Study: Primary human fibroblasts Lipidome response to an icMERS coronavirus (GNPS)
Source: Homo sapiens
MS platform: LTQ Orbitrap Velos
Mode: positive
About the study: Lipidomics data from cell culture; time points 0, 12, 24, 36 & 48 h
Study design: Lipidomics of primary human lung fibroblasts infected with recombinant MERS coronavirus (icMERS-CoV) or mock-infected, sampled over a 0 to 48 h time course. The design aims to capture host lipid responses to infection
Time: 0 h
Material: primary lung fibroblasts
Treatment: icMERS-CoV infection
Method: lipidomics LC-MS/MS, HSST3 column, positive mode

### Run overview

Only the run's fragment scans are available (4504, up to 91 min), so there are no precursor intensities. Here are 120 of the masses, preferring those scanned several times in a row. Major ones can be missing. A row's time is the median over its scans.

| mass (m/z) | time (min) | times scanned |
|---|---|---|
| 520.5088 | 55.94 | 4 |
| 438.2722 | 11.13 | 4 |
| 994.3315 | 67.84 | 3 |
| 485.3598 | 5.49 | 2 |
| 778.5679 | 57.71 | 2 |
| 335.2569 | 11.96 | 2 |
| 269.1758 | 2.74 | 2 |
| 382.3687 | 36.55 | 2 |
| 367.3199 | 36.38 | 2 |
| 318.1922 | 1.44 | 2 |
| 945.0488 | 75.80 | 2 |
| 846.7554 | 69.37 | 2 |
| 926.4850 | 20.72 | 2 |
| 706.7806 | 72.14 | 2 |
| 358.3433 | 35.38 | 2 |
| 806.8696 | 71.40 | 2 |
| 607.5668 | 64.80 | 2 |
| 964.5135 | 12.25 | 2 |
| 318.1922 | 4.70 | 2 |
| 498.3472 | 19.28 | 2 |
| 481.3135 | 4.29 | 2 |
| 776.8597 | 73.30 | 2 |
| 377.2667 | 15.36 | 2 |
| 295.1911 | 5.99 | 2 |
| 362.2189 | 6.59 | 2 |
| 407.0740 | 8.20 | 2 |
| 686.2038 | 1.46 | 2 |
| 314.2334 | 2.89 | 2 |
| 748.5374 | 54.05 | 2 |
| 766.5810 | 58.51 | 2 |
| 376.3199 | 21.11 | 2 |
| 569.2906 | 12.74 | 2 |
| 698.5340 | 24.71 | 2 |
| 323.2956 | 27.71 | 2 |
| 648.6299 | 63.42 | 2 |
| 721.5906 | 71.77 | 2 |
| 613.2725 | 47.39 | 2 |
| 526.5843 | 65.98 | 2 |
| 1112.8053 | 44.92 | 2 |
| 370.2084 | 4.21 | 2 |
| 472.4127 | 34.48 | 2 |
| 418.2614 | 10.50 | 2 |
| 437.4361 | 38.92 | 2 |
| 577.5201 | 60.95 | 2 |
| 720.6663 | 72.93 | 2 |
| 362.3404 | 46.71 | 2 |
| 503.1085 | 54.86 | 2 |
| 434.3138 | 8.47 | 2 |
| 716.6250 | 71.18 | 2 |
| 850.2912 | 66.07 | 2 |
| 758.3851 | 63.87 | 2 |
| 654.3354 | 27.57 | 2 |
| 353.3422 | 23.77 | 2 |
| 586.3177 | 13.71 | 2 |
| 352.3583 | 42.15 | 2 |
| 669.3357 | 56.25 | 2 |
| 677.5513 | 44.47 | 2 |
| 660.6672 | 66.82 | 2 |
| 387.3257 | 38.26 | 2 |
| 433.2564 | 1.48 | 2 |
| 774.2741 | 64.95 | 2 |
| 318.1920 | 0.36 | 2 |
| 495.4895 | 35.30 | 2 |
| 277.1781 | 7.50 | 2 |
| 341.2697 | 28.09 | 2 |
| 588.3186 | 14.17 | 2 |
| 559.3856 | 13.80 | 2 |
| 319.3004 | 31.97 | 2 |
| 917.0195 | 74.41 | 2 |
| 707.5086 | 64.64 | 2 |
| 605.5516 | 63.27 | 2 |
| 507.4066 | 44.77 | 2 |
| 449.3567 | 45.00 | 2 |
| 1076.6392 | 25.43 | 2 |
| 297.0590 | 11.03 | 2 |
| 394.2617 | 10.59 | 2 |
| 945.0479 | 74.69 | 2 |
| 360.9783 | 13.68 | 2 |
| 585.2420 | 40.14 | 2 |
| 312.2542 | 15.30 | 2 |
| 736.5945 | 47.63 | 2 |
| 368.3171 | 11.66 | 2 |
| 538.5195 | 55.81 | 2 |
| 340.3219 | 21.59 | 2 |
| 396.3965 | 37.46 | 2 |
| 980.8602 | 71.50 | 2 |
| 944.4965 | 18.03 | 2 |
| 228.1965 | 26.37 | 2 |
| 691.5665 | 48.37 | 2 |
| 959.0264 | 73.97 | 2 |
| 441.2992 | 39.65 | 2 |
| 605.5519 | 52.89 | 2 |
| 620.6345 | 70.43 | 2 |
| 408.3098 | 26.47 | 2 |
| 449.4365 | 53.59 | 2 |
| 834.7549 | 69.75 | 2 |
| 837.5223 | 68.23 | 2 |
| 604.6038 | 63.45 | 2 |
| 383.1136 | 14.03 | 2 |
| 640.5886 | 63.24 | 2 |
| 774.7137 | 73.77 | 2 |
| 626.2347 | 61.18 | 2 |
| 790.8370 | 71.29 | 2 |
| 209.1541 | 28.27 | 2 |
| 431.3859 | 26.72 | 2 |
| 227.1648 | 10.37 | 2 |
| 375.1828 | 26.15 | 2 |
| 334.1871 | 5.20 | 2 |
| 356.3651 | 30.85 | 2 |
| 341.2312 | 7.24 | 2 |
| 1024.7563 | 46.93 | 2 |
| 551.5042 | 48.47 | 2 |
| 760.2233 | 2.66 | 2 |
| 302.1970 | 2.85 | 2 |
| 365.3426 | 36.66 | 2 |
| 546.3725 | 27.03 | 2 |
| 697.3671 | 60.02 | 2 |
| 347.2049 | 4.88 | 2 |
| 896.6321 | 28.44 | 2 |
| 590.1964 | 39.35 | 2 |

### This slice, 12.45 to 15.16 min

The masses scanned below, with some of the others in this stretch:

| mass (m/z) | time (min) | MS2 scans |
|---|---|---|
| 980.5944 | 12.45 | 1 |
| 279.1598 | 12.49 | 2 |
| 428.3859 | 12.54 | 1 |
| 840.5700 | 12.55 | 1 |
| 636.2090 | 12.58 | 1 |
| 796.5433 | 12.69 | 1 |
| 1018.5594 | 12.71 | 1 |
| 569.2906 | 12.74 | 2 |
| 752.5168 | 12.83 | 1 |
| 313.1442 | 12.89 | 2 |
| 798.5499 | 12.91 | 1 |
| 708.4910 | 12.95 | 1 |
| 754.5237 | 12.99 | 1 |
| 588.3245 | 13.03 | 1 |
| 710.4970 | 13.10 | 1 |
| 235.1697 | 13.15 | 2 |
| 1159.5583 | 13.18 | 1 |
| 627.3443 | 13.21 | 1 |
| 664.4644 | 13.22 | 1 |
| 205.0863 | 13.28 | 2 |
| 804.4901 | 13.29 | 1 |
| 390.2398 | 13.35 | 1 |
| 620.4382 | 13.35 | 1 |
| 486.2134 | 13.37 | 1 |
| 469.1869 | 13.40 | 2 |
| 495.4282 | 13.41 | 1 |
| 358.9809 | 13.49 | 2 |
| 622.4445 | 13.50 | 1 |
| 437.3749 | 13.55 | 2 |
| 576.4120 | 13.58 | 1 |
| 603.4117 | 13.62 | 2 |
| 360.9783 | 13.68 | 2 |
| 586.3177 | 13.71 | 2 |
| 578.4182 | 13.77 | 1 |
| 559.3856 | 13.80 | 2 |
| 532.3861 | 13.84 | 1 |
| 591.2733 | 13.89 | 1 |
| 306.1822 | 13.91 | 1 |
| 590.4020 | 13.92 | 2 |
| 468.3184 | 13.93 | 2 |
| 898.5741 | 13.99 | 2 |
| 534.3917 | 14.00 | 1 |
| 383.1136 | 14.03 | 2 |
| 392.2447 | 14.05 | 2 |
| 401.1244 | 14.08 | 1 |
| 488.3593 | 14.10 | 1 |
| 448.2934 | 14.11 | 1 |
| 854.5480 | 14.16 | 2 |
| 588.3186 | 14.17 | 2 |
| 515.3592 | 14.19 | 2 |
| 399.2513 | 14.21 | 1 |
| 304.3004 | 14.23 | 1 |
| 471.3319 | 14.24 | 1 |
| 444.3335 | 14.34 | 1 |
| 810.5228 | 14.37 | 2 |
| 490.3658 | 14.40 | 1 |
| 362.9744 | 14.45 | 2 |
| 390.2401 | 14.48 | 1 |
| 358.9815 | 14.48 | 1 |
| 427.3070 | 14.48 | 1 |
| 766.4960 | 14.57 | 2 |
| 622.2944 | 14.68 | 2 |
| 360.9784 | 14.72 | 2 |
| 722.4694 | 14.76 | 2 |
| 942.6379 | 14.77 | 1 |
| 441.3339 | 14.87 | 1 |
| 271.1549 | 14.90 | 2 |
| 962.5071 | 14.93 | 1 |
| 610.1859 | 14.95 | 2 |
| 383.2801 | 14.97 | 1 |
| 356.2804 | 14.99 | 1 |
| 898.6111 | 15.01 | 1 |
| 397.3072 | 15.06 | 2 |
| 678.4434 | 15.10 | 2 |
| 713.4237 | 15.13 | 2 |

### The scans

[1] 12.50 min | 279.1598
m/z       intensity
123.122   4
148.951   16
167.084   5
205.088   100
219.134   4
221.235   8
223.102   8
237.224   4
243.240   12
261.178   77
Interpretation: Tentative composition C16H23O4+. Much of the strong signal is not assigned to this ion.

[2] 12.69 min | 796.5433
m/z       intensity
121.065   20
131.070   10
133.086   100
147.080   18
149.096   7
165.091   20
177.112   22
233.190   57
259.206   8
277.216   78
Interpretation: [M+NH4]+ of C40H74O14; a weak lead is Triton X-100.13, CC(C)(C)CC(C)(C)c1ccc(OCCOCCOCCOCCOCCOCCOCCOCCOCCOCCOCCOCCOCCO)cc1 or something close to it. Confidence 0.51.
Peak formulas, by exact mass:
277.216 C18H29O2+
259.206 C18H27O+
233.190 C16H25O+
177.112 C8H17O4+
165.091 C10H13O2+
149.096 C10H13O+
147.080 C10H11O+
133.086 C6H13O3+
131.070 C6H11O3+
121.065 C8H9O+
Structure candidates for C40H74O14 [M+NH4]+, most likely first:
36% Triton X-100.13, CC(C)(C)CC(C)(C)c1ccc(OCCOCCOCCOCCOCCOCCOCCOCCOCCOCCOCCOCCOCCO)cc1
13% CCCCCCCCc1ccc(OCCOCCOCCOCCOCCOCCOCCOCCOCCOCCOCCOCCOCCO)cc1
51% something else

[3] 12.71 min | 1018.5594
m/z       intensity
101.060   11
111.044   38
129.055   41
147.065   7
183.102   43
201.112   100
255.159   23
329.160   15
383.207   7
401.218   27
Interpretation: C50H84NO20+; most likely C50H80O20 as [M+NH4]+. No structure assigned. Confidence 0.86.
Peak formulas, by exact mass:
401.218 C20H33O8+
383.207 C20H31O7+
329.160 C16H25O7+
255.159 C14H23O4+
201.112 C10H17O4+
183.102 C10H15O3+
147.065 C6H11O4+
129.055 C6H9O3+
111.044 C6H7O2+
101.060 C5H9O2+
Structure candidates for C50H80O20 [M+NH4]+, most likely first:
20% O=C1CCCCC(=O)OCCCCOC(=O)CCCCC(=O)OCCCCOC(=O)CCCCC(=O)OCCCCOC(=O)CCCCC(=O)OCCCCOC(=O)CCCCC(=O)OCCCCO1
80% something else

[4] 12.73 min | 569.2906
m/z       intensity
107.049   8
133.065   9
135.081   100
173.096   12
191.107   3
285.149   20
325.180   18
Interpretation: [M+H]+ of C36H40O6; a weak lead is CC(C)(c1ccc(O)cc1)c1ccc(OCC(O)COc2ccc(C(C)(C)c3ccc(OCC4CO4)cc3)cc2)cc1 or something close to it. Confidence 0.51. Class: Benzene and substituted derivatives.
Peak formulas, by exact mass:
325.180 C21H25O3+
285.149 C18H21O3+
173.096 C12H13O+
135.081 C9H11O+
133.065 C9H9O+
107.049 C7H7O+

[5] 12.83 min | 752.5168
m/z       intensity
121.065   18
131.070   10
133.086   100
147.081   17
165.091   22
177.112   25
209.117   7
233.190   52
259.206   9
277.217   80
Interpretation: [M+NH4]+ of C38H70O13; a weak lead is CC(C)(C)CC(C)(C)c1ccc(OCCOCCOCCOCCOCCOCCOCCOCCOCCOCCOCCOCCO)cc1 or something close to it. Confidence 0.51.
Peak formulas, by exact mass:
277.217 C18H29O2+
259.206 C18H27O+
233.190 C16H25O+
209.117 C12H17O3+
177.112 C8H17O4+
165.091 C10H13O2+
147.081 C10H11O+
133.086 C6H13O3+
131.070 C6H11O3+
121.065 C8H9O+
Structure candidates for C38H70O13 [M+NH4]+, most likely first:
32% CC(C)(C)CC(C)(C)c1ccc(OCCOCCOCCOCCOCCOCCOCCOCCOCCOCCOCCOCCO)cc1
17% CCCCCCCCc1ccc(OCCOCCOCCOCCOCCOCCOCCOCCOCCOCCOCCOCCO)cc1
51% something else

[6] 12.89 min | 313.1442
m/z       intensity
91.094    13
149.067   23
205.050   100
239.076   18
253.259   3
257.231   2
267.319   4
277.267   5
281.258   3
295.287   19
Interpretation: Tentative composition C19H21O4+. Confidence 0.81.
Peak formulas, by exact mass:
205.050 C11H9O4+ loss of C8H12

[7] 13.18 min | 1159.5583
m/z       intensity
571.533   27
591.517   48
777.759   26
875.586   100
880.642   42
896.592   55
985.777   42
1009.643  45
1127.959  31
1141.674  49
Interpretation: Tentative composition C72H80NaO12+. This ion alone may not settle the call.

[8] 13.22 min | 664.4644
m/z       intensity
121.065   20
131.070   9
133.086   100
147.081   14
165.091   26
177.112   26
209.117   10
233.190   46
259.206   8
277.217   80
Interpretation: [M+NH4]+ of C34H62O11; a weak lead is Oxtoxynol-10, CC(C)(C)CC(C)(C)c1ccc(OCCOCCOCCOCCOCCOCCOCCOCCOCCOCCO)cc1 or something close to it. Confidence 0.51.
Peak formulas, by exact mass:
277.217 C18H29O2+
259.206 C18H27O+
233.190 C16H25O+
209.117 C12H17O3+
177.112 C8H17O4+
165.091 C10H13O2+
147.081 C10H11O+
133.086 C6H13O3+
131.070 C6H11O3+
121.065 C8H9O+
Structure candidates for C34H62O11 [M+NH4]+, most likely first:
32% Oxtoxynol-10, CC(C)(C)CC(C)(C)c1ccc(OCCOCCOCCOCCOCCOCCOCCOCCOCCOCCO)cc1
9% CCCCCCCCc1ccc(OCCOCCOCCOCCOCCOCCOCCOCCOCCOCCO)cc1
3% CCCCCC(C)(C)c1ccc(OCCOCCOCCOCCOCCOCCOCCOCCOCCOCCO)cc1
56% something else

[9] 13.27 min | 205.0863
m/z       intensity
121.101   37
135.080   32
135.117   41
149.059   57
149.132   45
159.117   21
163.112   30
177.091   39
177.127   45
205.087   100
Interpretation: Tentative composition C12H13O3+. Confidence 0.62.
Peak formulas, by exact mass:
205.087 C12H13O3+ (precursor)
177.091 C11H13O2+ loss of CO
149.059 C9H9O2+ loss of C3H4O
135.080 C9H11O+ loss of C3H2O2
121.101 C9H13+ loss of C3O3
Structure candidates for C12H14O4 [M+H-H2O]+, most likely first:
17% 4-(4-ethoxyphenyl)-4-oxobutanoic acid, CCOc1ccc(C(=O)CCC(=O)O)cc1
83% something else

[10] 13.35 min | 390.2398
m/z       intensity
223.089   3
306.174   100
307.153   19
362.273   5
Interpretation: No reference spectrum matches. Formula candidates: C21H32N3O4+, score 0.36.

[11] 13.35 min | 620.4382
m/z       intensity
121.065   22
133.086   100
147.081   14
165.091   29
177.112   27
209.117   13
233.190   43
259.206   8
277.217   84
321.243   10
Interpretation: [M+NH4]+ of C32H58O10; a weak lead is CCCCCCCCc1ccc(OCCOCCOCCOCCOCCOCCOCCOCCOCCO)cc1 or something close to it. Confidence 0.52. Class: Benzene and substituted derivatives.
Peak formulas, by exact mass:
321.243 C20H33O3+
277.217 C18H29O2+
259.206 C18H27O+
233.190 C16H25O+
209.117 C12H17O3+
177.112 C8H17O4+
165.091 C10H13O2+
147.081 C10H11O+
133.086 C6H13O3+
121.065 C8H9O+

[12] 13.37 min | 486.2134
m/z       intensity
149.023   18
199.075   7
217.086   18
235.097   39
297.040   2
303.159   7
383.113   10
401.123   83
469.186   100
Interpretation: C26H32NO8+; most likely C26H28O8 as [M+NH4]+. No structure assigned. Confidence 0.79.
Peak formulas, by exact mass:
469.186 C26H29O8+ loss of NH3
401.123 C21H21O8+ loss of C5H11N
383.113 C21H19O7+ loss of C5H13NO
303.159 C18H23O4+ loss of C8H9NO4
235.097 C13H15O4+
217.086 C13H13O3+
199.075 C13H11O2+
149.023 C8H5O3+
Structure candidates for C26H28O8 [M+NH4]+, most likely first:
17% CC1(C)COC(=O)c2cccc(c2)C(=O)OCC(C)(C)COC(=O)c2cccc(c2)C(=O)OC1
16% CC1(C)COC(=O)c2ccc(cc2)C(=O)OCC(C)(C)COC(=O)c2ccc(cc2)C(=O)OC1
15% O=C1OCCCCCOC(=O)c2ccc(cc2)C(=O)OCCCCCOC(=O)c2ccc1cc2
4% CC1(C)COC(=O)c2ccccc2C(=O)OCC(C)(C)COC(=O)c2ccccc2C(=O)OC1
48% something else

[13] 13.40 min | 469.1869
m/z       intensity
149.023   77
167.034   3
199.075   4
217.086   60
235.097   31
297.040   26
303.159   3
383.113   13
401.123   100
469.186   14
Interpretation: Elutes with scan 12, and the two masses fit one molecule, C26H28O8, as [M+NH4]+ there and [M+H]+ here. That would make the ion C26H29O8+.
Peak formulas, by exact mass:
469.186 C26H29O8+ (precursor)
401.123 C21H21O8+ loss of C5H8
383.113 C21H19O7+ loss of C5H10O
297.040 C16H9O6+ loss of C10H20O2
235.097 C13H15O4+
217.086 C13H13O3+
149.023 C8H5O3+

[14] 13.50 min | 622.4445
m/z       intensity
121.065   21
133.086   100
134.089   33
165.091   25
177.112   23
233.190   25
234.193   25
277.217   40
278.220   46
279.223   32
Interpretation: C32H62NO10+; most likely C32H58O10 as [M+NH4]+. No structure assigned. The selected precursor is its M+2 isotope peak. Confidence 0.75.

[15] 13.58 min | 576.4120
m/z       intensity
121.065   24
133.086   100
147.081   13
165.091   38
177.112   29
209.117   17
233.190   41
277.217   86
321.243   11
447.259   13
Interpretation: [M+NH4]+ of C30H54O9; a weak lead is Anapoe-X-114, CC(C)(C)CC(C)(C)c1ccc(OCCOCCOCCOCCOCCOCCOCCOCCO)cc1 or something close to it. Confidence 0.52. Class: Benzene and substituted derivatives.
Peak formulas, by exact mass:
447.259 C22H39O9+ loss of C8H19N
277.217 C18H29O2+
233.190 C16H25O+
209.117 C12H17O3+
177.112 C8H17O4+
165.091 C10H13O2+
147.081 C10H11O+
133.086 C6H13O3+
121.065 C8H9O+
Structure candidates for C30H54O9 [M+NH4]+, most likely first:
36% Anapoe-X-114, CC(C)(C)CC(C)(C)c1ccc(OCCOCCOCCOCCOCCOCCOCCOCCO)cc1
64% something else

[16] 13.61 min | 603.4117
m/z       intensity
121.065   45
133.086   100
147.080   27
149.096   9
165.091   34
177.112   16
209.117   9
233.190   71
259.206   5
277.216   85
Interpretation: Level 3: related to the [M+H]+ ion of Nonoxynol-9, CCCCCCCCCc1ccc(OCCOCCOCCOCCOCCOCCOCCOCCOCCO)cc1, with -CH2 (-14.0157 Da). Formula C32H58O10, [M+H]+. Probably one CH2 fewer (demethylated form or lower homolog); the site is not known. The scaffold is a hypothesis.
Peak formulas, by exact mass:
277.216 C18H29O2+
233.190 C16H25O+
209.117 C12H17O3+
177.112 C8H17O4+
165.091 C10H13O2+
147.080 C10H11O+
133.086 C6H13O3+
121.065 C8H9O+

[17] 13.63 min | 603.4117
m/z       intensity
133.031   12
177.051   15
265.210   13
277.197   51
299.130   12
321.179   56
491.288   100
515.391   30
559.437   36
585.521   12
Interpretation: Tentative composition C32H59O10+. This scan alone may not settle the call.

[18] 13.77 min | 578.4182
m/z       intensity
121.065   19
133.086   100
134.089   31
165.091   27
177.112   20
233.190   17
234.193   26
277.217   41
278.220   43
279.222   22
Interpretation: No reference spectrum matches. No formula scored well.

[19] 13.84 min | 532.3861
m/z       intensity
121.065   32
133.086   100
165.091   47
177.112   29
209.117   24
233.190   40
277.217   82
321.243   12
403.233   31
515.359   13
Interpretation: [M+NH4]+ of C28H50O8; a weak lead is CC(C)(C)CC(C)(C)c1ccc(OCCOCCOCCOCCOCCOCCOCCO)cc1 or something close to it. Confidence 0.52. Class: Benzene and substituted derivatives.
Peak formulas, by exact mass:
515.359 C28H51O8+ loss of NH3
403.233 C20H35O8+ loss of C8H19N
277.217 C18H29O2+
233.190 C16H25O+
209.117 C12H17O3+
165.091 C10H13O2+
121.065 C8H9O+
Structure candidates for C28H50O8 [M+NH4]+, most likely first:
43% CC(C)(C)CC(C)(C)c1ccc(OCCOCCOCCOCCOCCOCCOCCO)cc1
57% something else

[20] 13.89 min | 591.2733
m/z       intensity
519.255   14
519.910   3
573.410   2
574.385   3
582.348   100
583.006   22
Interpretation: Tentative composition C36H40NaO6+. This ion alone may not settle the call. Much of the strong signal is not assigned to this ion.

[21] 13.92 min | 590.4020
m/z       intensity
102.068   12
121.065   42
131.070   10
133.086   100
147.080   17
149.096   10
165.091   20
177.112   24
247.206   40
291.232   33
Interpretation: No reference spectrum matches. Formula candidates: C29H56N3O9+, score 0.20.

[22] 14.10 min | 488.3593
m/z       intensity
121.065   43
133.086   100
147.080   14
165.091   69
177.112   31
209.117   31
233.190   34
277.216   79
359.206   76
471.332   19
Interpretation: [M+NH4]+ of C26H46O7; a weak lead is CC(C)(C)CC(C)(C)c1ccc(OCCOCCOCCOCCOCCOCCO)cc1 or something close to it. Confidence 0.53. Class: Benzene and substituted derivatives.
Peak formulas, by exact mass:
471.332 C26H47O7+ loss of NH3
359.206 C18H31O7+ loss of C8H19N
233.190 C16H25O+
209.117 C12H17O3+
165.091 C10H13O2+
147.080 C10H11O+
121.065 C8H9O+
Structure candidates for C26H46O7 [M+NH4]+, most likely first:
42% CC(C)(C)CC(C)(C)c1ccc(OCCOCCOCCOCCOCCOCCO)cc1
58% something else

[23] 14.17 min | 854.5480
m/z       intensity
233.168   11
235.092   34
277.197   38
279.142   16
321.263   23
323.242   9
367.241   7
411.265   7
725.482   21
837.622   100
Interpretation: The ion is C42H80NO16+. This scan alone may not settle the call. Much of the strong signal is not assigned to this ion.

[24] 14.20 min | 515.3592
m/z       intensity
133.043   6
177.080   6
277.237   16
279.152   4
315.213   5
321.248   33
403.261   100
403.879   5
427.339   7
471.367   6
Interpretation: The ion is C28H51O8+. This scan alone may not settle the call. Much of the strong signal is not assigned to this ion.

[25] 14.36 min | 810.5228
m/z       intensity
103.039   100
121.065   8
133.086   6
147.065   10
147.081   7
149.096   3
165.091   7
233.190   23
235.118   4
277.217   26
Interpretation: C40H76NO15+; most likely C40H72O15 as [M+NH4]+. No structure assigned. Confidence 0.98. Class: Benzene and substituted derivatives.
Peak formulas, by exact mass:
277.217 C18H29O2+
233.190 C16H25O+
165.091 C10H13O2+
147.081 C10H11O+
147.065 C6H11O4+
133.086 C6H13O3+
121.065 C8H9O+
103.039 C4H7O3+
Structure candidates for C40H72O15 [M+NH4]+, most likely first:
25% CCCCCCCCc1ccc(OCCOCCOCCOCCOCCOCCOCCOCCOCCOCCOCCOCCOCC(=O)O)cc1
13% CC(C)(C)CC(C)(C)c1ccc(OCCOCCOCCOCCOCCOCCOCCOCCOCCOCCOCCOCCOCC(=O)O)cc1 (in silico)
62% something else

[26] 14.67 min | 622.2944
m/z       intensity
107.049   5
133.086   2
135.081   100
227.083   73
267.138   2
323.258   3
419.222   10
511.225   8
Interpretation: C36H45ClNO6+; most likely C36H41ClO6 as [M+NH4]+. No structure assigned. Confidence 0.96. Class: Benzene and substituted derivatives.
Peak formulas, by exact mass:
511.225 C30H36ClO5+ loss of C6H9NO
227.083 C12H16ClO2+
135.081 C9H11O+
107.049 C7H7O+
Structure candidates for C36H41ClO6 [M+NH4]+, most likely first:
23% CC(C)(c1ccc(O)cc1)c1ccc(OCC(O)COc2ccc(C(C)(C)c3ccc(OCC(O)CCl)cc3)cc2)cc1 (in silico)
77% something else

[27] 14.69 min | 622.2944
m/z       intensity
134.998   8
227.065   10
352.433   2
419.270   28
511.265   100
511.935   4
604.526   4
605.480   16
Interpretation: The ion is C36H45ClNO6+. This scan alone may not settle the call. Confidence 0.94.
Peak formulas, by exact mass:
419.270 C26H40ClO2+

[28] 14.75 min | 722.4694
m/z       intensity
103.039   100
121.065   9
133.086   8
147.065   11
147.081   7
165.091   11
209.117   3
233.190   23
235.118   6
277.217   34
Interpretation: [M+NH4]+ of C36H64O13; a weak lead is CCCCCCCCc1ccc(OCCOCCOCCOCCOCCOCCOCCOCCOCCOCCOCC(=O)O)cc1 or something close to it. Confidence 0.51.
Peak formulas, by exact mass:
277.217 C18H29O2+
235.118 C10H19O6+
233.190 C16H25O+
165.091 C10H13O2+
147.081 C10H11O+
147.065 C6H11O4+
133.086 C6H13O3+
121.065 C8H9O+
103.039 C4H7O3+

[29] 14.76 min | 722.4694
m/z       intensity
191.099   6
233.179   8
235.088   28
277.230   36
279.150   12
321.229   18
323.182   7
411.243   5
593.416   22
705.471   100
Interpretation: The ion is C36H68NO13+. This scan alone may not settle the call. Confidence 0.93.
Peak formulas, by exact mass:
705.471 C36H67NO12+•
321.229 C16H33O6+

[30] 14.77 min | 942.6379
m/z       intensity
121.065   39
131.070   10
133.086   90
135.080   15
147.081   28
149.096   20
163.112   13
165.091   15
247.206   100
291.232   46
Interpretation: [M+NH4]+ of C47H88O17; a weak lead is CCCCCCCCCc1ccc(OCCOCCOCCOCCOCCOCCOCCOCCOCCOCCOCCOCCOCCOCCOCCOCCO)cc1 or something close to it. Confidence 0.51.
Peak formulas, by exact mass:
291.232 C19H31O2+
247.206 C17H27O+
165.091 C10H13O2+
163.112 C11H15O+
149.096 C10H13O+
147.081 C10H11O+
135.080 C9H11O+
133.086 C6H13O3+
131.070 C6H11O3+
121.065 C8H9O+
Structure candidates for C47H88O17 [M+NH4]+, most likely first:
19% CCCCCCCCCc1ccc(OCCOCCOCCOCCOCCOCCOCCOCCOCCOCCOCCOCCOCCOCCOCCOCCO)cc1
5% CCCCCC(C)(CC)c1ccc(OCCOCCOCCOCCOCCOCCOCCOCCOCCOCCOCCOCCOCCOCCOCCOCCO)cc1
4% CCCCCCC(C)(C)c1ccc(OCCOCCOCCOCCOCCOCCOCCOCCOCCOCCOCCOCCOCCOCCOCCOCCO)cc1
3% CCCC(C)(CC(C)C)c1ccc(OCCOCCOCCOCCOCCOCCOCCOCCOCCOCCOCCOCCOCCOCCOCCOCCO)cc1
69% something else

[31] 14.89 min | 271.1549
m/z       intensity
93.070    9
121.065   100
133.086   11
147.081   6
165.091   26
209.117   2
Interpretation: C14H23O5+; most likely C14H22O5 as [M+H]+. No structure assigned. Confidence 0.99. Class: Phenol ethers.
Peak formulas, by exact mass:
165.091 C10H13O2+ loss of C4H10O3
147.081 C10H11O+
133.086 C6H13O3+ loss of C8H10O2
121.065 C8H9O+ loss of C6H14O4
93.070 C7H9+ loss of C7H14O5
Structure candidates for C14H22O5 [M+H]+, most likely first:
51% 2-[2-[2-(2-phenoxyethoxy)ethoxy]ethoxy]ethanol, OCCOCCOCCOCCOc1ccccc1
49% something else

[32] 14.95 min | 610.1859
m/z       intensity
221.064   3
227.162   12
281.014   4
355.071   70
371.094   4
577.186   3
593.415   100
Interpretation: Likely siloxane background ion. This scan alone may not settle the call. Confidence 0.93.

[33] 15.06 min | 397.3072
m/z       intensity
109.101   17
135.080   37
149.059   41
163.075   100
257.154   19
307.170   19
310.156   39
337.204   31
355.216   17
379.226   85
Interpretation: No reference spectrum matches. No formula scored well. By mass alone: 109.101 C8H13+.

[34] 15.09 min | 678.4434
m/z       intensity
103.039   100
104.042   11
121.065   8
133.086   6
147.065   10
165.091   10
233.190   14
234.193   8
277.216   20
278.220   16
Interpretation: C34H64NO12+; most likely C34H60O12 as [M+NH4]+. No structure assigned. Confidence 0.96.
Peak formulas, by exact mass:
277.216 C18H29O2+
233.190 C16H25O+
165.091 C10H13O2+
147.065 C6H11O4+
133.086 C6H13O3+
121.065 C8H9O+
103.039 C4H7O3+
Structure candidates for C34H60O12 [M+NH4]+, most likely first:
14% CC(C)(C)CC(C)(C)c1ccc(OCCOCCOCCOCCOCCOCCOCCOCCOCCOCC(=O)O)cc1 (in silico)
14% CCCCCCCCc1ccc(OCCOCCOCCOCCOCCOCCOCCOCCOCCOCC(=O)O)cc1
72% something else

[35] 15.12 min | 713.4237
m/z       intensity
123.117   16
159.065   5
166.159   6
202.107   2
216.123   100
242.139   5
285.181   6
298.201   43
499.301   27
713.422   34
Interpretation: Tentative composition C36H61N2O12+. Confidence 0.67.
Peak formulas, by exact mass:
713.422 C36H61N2O12+ (precursor)
499.301 C25H43N2O8+
298.201 C16H28NO4+
285.181 C14H25N2O4+
242.139 C12H20NO4+
216.123 C10H18NO4+
166.159 C11H20N+
159.065 C7H11O4+
123.117 C9H15+

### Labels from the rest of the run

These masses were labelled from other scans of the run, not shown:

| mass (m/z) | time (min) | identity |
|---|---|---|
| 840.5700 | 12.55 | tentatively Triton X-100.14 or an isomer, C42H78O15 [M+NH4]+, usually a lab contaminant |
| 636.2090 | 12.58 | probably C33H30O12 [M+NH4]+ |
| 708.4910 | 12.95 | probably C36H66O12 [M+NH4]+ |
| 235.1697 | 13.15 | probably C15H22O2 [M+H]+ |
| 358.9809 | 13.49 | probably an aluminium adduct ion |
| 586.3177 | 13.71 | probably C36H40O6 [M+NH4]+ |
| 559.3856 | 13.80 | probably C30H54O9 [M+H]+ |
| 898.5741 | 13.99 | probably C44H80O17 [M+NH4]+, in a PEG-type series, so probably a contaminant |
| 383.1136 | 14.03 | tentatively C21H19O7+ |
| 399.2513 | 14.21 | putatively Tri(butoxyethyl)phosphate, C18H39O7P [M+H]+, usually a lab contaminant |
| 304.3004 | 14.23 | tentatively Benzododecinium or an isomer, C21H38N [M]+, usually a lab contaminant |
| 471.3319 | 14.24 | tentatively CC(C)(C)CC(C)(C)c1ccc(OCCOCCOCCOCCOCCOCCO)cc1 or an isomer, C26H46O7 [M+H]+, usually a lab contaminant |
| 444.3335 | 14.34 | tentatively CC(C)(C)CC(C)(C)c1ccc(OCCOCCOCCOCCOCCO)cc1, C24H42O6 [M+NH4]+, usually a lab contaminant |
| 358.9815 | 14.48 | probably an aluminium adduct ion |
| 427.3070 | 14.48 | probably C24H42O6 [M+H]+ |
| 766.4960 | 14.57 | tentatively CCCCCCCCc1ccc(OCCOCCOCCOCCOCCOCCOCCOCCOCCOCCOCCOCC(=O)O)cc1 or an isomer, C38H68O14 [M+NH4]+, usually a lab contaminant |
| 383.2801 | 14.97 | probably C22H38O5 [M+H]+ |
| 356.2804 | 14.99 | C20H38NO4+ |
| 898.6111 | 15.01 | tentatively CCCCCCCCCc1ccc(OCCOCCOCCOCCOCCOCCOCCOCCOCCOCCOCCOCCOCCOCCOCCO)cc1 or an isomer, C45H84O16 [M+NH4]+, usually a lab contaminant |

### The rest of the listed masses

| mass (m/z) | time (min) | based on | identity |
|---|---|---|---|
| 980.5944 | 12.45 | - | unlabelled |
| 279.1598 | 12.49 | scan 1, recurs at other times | tentatively C16H23O4+ (the spectrum may be mixed) (perhaps background, or a peak's tail) |
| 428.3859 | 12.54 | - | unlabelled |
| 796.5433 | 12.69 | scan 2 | tentatively Triton X-100.13 or an isomer, C40H74O14 [M+NH4]+, usually a lab contaminant |
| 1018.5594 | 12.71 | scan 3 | probably C50H80O20 [M+NH4]+ |
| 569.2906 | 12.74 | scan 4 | tentatively CC(C)(c1ccc(O)cc1)c1ccc(OCC(O)COc2ccc(C(C)(C)c3ccc(OCC4CO4)cc3)cc2)cc1 or an isomer, C36H40O6 [M+H]+, usually a lab contaminant |
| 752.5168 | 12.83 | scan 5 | tentatively CC(C)(C)CC(C)(C)c1ccc(OCCOCCOCCOCCOCCOCCOCCOCCOCCOCCOCCOCCO)cc1 or an isomer, C38H70O13 [M+NH4]+, usually a lab contaminant |
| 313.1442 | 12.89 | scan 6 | tentatively C19H21O4+ |
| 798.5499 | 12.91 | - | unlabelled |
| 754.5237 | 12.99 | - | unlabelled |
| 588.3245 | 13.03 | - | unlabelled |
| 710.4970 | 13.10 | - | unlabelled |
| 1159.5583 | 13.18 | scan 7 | tentatively C72H80NaO12+ |
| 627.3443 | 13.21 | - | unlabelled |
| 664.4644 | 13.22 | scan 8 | tentatively Oxtoxynol-10 or an isomer, C34H62O11 [M+NH4]+, usually a lab contaminant |
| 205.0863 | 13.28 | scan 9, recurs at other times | tentatively C12H13O3+ (perhaps background, or a peak's tail) |
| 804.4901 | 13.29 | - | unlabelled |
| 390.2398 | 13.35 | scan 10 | unlabelled |
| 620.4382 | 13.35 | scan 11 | tentatively CCCCCCCCc1ccc(OCCOCCOCCOCCOCCOCCOCCOCCOCCO)cc1 or an isomer, C32H58O10 [M+NH4]+, usually a lab contaminant |
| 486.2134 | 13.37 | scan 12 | probably C26H28O8 [M+NH4]+ |
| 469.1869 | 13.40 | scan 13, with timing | probably [M+H]+ of the molecule that gives 486.2134 (C26H28O8) |
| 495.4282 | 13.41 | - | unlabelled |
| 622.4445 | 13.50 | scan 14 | perhaps an isotope peak of C32H62NO10+ |
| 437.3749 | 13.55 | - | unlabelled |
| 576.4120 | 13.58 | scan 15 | tentatively Anapoe-X-114 or an isomer, C30H54O9 [M+NH4]+, usually a lab contaminant |
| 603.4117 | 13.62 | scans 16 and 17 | probably C32H58O10 [M+H]+ |
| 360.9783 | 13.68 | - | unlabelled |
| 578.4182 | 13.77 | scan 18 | unlabelled |
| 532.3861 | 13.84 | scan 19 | tentatively CC(C)(C)CC(C)(C)c1ccc(OCCOCCOCCOCCOCCOCCOCCO)cc1 or an isomer, C28H50O8 [M+NH4]+, usually a lab contaminant |
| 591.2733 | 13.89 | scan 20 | tentatively C36H40NaO6+ (the spectrum may be mixed) |
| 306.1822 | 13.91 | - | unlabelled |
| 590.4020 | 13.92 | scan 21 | unlabelled |
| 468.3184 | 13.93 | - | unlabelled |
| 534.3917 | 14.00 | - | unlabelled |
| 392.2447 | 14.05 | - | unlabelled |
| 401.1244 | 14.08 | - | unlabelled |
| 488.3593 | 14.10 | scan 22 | tentatively CC(C)(C)CC(C)(C)c1ccc(OCCOCCOCCOCCOCCOCCO)cc1 or an isomer, C26H46O7 [M+NH4]+, usually a lab contaminant |
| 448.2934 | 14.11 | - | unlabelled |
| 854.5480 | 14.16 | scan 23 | probably C42H80NO16+ (the spectrum may be mixed), in a PEG-type series, so probably a contaminant |
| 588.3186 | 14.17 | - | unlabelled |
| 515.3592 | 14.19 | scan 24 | probably C28H51O8+ (the spectrum may be mixed) |
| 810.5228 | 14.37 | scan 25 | probably C40H72O15 [M+NH4]+, in a PEG-type series, so probably a contaminant |
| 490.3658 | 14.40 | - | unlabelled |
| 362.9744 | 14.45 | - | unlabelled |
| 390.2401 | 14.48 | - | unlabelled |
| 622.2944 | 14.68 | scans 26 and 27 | probably C36H41ClO6 [M+NH4]+ |
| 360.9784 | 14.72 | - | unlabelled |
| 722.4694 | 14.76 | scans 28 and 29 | tentatively CCCCCCCCc1ccc(OCCOCCOCCOCCOCCOCCOCCOCCOCCOCCOCC(=O)O)cc1 or an isomer, C36H64O13 [M+NH4]+, usually a lab contaminant |
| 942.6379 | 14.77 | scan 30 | tentatively CCCCCCCCCc1ccc(OCCOCCOCCOCCOCCOCCOCCOCCOCCOCCOCCOCCOCCOCCOCCOCCO)cc1 or an isomer, C47H88O17 [M+NH4]+, usually a lab contaminant |
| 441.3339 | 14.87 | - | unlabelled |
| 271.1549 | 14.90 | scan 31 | probably C14H22O5 [M+H]+ |
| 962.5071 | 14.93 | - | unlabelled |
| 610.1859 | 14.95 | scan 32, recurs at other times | probably a siloxane background ion (perhaps background, or a peak's tail) |
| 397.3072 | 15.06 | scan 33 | unlabelled |
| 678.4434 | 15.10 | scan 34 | probably C34H60O12 [M+NH4]+, in a PEG-type series, so probably a contaminant |
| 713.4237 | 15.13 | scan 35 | tentatively C36H61N2O12+ |

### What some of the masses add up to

- At 13.37 min, 2 masses probably come from one molecule, C26H28O8: 486.2134 [M+NH4]+ and 469.1869 [M+H]+.